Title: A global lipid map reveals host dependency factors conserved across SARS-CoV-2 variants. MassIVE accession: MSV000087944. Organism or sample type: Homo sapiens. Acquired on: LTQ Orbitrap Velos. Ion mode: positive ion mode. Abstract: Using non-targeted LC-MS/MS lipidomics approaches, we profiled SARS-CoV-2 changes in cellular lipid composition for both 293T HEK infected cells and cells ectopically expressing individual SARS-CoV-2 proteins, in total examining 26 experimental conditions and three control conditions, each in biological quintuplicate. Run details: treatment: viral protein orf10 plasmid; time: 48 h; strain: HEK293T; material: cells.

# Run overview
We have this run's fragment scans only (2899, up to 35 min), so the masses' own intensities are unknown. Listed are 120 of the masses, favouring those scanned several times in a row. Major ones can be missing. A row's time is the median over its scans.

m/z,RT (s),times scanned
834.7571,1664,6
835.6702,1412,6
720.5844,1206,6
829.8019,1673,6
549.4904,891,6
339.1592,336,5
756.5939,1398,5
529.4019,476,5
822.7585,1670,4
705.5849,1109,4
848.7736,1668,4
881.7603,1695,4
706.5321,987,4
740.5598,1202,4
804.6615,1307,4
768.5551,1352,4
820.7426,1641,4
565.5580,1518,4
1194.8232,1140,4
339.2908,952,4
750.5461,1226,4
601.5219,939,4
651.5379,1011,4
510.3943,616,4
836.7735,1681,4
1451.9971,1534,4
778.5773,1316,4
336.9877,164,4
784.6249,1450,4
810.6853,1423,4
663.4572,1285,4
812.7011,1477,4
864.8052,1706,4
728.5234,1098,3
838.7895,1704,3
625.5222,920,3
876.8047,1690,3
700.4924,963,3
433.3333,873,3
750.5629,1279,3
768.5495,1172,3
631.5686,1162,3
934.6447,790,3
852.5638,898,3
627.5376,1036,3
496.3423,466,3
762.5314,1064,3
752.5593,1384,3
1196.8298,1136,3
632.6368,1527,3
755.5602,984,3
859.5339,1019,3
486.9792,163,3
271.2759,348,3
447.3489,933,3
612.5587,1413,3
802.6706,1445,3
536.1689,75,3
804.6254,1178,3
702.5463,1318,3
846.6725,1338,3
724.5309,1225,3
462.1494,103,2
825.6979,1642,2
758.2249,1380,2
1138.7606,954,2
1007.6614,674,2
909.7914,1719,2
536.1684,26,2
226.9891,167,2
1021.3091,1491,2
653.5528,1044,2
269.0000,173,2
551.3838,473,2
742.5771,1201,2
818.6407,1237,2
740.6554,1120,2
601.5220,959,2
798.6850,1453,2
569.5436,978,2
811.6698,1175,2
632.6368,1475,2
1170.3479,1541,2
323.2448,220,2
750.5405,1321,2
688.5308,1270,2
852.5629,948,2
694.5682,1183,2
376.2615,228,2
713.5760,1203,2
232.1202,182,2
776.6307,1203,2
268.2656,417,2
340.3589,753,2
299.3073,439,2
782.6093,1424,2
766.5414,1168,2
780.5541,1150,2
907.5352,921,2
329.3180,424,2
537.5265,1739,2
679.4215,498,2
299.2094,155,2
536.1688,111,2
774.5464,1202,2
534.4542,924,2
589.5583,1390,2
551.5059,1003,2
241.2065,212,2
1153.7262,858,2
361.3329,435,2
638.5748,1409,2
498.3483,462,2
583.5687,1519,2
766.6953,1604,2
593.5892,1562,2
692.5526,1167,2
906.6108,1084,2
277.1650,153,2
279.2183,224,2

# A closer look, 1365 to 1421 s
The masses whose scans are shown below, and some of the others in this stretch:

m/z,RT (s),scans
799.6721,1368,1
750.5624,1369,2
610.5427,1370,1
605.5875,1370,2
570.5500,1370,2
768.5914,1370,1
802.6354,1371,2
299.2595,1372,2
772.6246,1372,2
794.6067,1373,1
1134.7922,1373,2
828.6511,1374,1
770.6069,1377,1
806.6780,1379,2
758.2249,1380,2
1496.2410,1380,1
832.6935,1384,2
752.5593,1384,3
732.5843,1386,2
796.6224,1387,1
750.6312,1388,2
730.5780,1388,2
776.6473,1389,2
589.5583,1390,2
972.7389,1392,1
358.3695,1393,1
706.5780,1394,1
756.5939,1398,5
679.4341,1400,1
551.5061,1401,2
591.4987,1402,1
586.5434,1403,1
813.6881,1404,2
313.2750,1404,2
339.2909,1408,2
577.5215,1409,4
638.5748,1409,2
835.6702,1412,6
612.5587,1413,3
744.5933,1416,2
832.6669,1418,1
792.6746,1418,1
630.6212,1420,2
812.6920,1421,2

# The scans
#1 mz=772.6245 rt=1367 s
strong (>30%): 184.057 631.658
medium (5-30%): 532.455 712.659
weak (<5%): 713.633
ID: Best ion formula, uncertain: C44H87NO7P+. A better scan would help confirm this.

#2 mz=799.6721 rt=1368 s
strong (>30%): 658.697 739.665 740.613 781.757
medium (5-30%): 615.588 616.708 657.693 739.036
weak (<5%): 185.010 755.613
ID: Best ion formula, uncertain: C46H92N2O6P+. A better scan would help confirm this.

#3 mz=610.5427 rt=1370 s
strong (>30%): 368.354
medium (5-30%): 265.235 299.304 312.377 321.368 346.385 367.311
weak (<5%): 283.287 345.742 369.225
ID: Best ion formula, uncertain: C37H72NO5+. A better scan would help confirm this. (p = 0.70).
Assigned peaks:
  368.354 C23H46NO2+

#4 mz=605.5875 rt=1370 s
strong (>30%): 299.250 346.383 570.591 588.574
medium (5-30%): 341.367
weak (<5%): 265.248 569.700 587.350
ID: Reads as inorganic or metal-containing ion. A better scan would help confirm this. (p = 0.78)

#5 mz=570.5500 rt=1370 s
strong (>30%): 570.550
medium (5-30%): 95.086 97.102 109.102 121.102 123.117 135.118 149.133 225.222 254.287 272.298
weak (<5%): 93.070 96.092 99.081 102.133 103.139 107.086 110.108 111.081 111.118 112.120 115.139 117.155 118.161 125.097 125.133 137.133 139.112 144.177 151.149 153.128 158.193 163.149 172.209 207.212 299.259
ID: Fragments with one fitting formula: 163.149 C12H19+, 151.149 C11H19+, 149.133 C11H17+, 139.112 C9H15O+, 137.133 C10H17+, 135.118 C10H15+, 125.133 C9H17+, 123.117 C9H15+, 121.102 C9H13+, 111.118 C8H15+, 111.081 C7H11O+, 109.102 C8H13+, 107.086 C8H11+, 97.102 C7H13+, 95.086 C7H11+, 93.070 C7H9+.

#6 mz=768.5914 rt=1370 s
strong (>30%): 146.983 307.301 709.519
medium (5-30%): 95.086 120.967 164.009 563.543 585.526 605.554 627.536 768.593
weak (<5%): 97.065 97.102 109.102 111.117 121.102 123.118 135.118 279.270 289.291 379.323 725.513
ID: A weak lead: PC O-34:1, C42H84NO7P, [M+Na]+. (p = 0.58).
Assigned peaks:
  95.086 C7H11+
  97.065 C6H9O+
  109.102 C8H13+
  121.102 C9H13+
  146.983 C2H5NaO4P+
  164.009 C2H8NNaO4P+
  307.301 C21H39O+
  563.543 C37H71O3+
  605.554 C39H73O4+
  709.519 C39H75NaO7P+ (C3H9N lost)
  768.593 C42H84NNaO7P+ precursor

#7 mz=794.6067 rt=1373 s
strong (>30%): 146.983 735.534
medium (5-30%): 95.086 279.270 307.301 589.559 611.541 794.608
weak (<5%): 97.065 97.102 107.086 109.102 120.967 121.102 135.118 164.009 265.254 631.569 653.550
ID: A weak lead: PC O-36:2, C44H86NO7P, [M+Na]+. (p = 0.65).
Assigned peaks:
  95.086 C7H11+
  97.065 C6H9O+
  121.102 C9H13+
  135.118 C10H15+
  146.983 C2H5NaO4P+
  279.270 C19H35O+
  307.301 C21H39O+
  589.559 C39H73O3+
  611.541 C39H72NaO3+ (C5H14NO4P lost)
  735.534 C41H77NaO7P+ (C3H9N lost)
  794.608 C44H86NNaO7P+ precursor

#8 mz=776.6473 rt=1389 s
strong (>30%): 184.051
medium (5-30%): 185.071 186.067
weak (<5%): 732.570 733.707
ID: Best ion formula, uncertain: C44H89NO7P+. The selected precursor is its M+2 isotope peak. (p = 0.50)

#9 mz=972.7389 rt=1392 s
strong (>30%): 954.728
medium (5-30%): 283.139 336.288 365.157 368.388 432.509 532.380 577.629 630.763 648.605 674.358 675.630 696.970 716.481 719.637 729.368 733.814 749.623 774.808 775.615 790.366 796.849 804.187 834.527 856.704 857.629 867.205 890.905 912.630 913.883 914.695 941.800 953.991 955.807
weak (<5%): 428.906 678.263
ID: Likely the lipid Hex2Cer 42:2;O2 (C54H101NO13, [M+H]+).

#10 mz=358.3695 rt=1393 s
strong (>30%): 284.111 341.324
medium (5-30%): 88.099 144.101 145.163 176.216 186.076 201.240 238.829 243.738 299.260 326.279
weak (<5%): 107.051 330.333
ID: Best ion formula, uncertain: C22H48NO2+.

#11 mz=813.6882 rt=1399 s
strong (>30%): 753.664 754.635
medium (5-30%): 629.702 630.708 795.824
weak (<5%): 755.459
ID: Composition C47H94N2O6P+; not identified further. A better scan would help confirm this.

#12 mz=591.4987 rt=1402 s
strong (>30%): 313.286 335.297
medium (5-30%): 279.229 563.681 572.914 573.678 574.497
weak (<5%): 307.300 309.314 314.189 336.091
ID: Best ion formula, uncertain: C35H68NaO5+.
Assigned peaks:
  335.297 C22H39O2+

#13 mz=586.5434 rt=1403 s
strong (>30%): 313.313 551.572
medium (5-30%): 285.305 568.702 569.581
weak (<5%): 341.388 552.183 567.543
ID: Best ion formula, uncertain: C35H72NO5+. A better scan would help confirm this. Some main peaks are unassigned, so the spectrum may be mixed.

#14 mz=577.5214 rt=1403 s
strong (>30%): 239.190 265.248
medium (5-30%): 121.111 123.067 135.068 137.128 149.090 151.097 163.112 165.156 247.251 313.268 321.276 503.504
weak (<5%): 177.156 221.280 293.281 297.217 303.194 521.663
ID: Best ion formula, uncertain: C37H69O4+. A better scan would help confirm this. Some main peaks are unassigned, so the spectrum may be mixed.

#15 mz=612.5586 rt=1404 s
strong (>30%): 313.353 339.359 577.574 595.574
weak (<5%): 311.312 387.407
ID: Composition C37H74NO5+; not identified further. A better scan would help confirm this. Some main peaks are unassigned, so the spectrum may be mixed.

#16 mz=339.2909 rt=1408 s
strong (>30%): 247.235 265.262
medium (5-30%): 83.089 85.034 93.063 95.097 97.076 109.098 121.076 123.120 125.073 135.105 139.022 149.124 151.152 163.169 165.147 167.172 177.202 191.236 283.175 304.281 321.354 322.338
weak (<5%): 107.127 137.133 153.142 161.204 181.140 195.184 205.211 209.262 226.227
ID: Composition C21H39O3+; not identified further. A better scan would help confirm this. Some main peaks are unassigned, so the spectrum may be mixed.

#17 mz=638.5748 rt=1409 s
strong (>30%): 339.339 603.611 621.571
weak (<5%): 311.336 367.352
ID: Best ion formula, uncertain: C39H76NO5+. A better scan would help confirm this. Some main peaks are unassigned, so the spectrum may be mixed.

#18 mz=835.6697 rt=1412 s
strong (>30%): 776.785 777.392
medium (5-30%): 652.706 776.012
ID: Composition C47H93N2NaO6P+; not identified further. A better scan would help confirm this. Some main peaks are unassigned, so the spectrum may be mixed.

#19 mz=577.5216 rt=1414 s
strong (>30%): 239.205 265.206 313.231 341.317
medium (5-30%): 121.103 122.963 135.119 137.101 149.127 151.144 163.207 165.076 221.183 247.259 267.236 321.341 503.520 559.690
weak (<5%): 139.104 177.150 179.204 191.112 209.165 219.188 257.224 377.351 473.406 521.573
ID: Best ion formula, uncertain: C37H69O4+. A better scan would help confirm this. Some main peaks are unassigned, so the spectrum may be mixed.

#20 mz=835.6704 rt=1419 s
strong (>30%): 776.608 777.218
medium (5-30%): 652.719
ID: Likely the lipid SM 42:2;O2 (C47H93N2O6P, [M+Na]+). A better scan would help confirm this. (p = 0.89)

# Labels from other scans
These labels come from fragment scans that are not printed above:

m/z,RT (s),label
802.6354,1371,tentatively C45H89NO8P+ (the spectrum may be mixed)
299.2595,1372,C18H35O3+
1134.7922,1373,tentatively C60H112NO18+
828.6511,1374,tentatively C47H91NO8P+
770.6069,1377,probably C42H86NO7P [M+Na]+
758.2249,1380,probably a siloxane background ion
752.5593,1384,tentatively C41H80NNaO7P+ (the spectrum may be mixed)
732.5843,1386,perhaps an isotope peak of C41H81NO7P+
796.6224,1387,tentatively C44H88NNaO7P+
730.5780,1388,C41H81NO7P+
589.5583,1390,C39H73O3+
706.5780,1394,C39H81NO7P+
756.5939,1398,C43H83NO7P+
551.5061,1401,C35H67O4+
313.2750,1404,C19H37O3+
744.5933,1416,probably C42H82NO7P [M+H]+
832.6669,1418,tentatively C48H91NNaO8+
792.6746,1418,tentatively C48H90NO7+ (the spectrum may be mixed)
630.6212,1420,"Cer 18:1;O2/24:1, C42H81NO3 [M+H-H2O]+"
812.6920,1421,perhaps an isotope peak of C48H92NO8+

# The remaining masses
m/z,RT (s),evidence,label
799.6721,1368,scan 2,tentatively C46H92N2O6P+
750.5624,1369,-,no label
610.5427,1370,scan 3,tentatively C37H72NO5+
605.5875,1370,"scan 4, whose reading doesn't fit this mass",no label
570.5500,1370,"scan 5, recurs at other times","no label (perhaps background, or a peak's tail)"
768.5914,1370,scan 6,"tentatively PC O-34:1, C42H84NO7P [M+Na]+"
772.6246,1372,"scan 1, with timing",probably [M+H]+ of the molecule that gives 794.6067 (tentatively PC O-36:2)
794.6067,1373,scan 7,"tentatively PC O-36:2, C44H86NO7P [M+Na]+"
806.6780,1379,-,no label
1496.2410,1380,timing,probably [2M+H]+ of the molecule that gives 770.6069 (C42H86NO7P)
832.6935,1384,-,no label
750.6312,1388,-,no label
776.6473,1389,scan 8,perhaps an isotope peak of C44H89NO7P+
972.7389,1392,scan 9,"likely Hex2Cer 42:2;O2, C54H101NO13 [M+H]+"
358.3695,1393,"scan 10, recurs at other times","tentatively C22H48NO2+ (perhaps background, or a peak's tail)"
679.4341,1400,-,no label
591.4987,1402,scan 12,tentatively C35H68NaO5+
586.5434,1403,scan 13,tentatively C35H72NO5+ (the spectrum may be mixed)
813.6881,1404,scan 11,probably C47H94N2O6P+
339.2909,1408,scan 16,probably C21H39O3+ (the spectrum may be mixed)
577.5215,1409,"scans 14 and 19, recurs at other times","tentatively C37H69O4+ (the spectrum may be mixed) (perhaps background, or a peak's tail)"
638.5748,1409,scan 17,tentatively C39H76NO5+ (the spectrum may be mixed)
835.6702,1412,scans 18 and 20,"likely SM 42:2;O2, C47H93N2O6P [M+Na]+"
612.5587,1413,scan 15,probably C37H74NO5+ (the spectrum may be mixed)

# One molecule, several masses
- At 1373 s, 2 masses probably come from one molecule, tentatively PC O-36:2 (C44H86NO7P): 794.6067 [M+Na]+ and 772.6246 [M+H]+.
- At 1377 s, 2 masses probably come from one molecule, C42H86NO7P: 770.6069 [M+Na]+ and 1496.2410 [2M+H]+.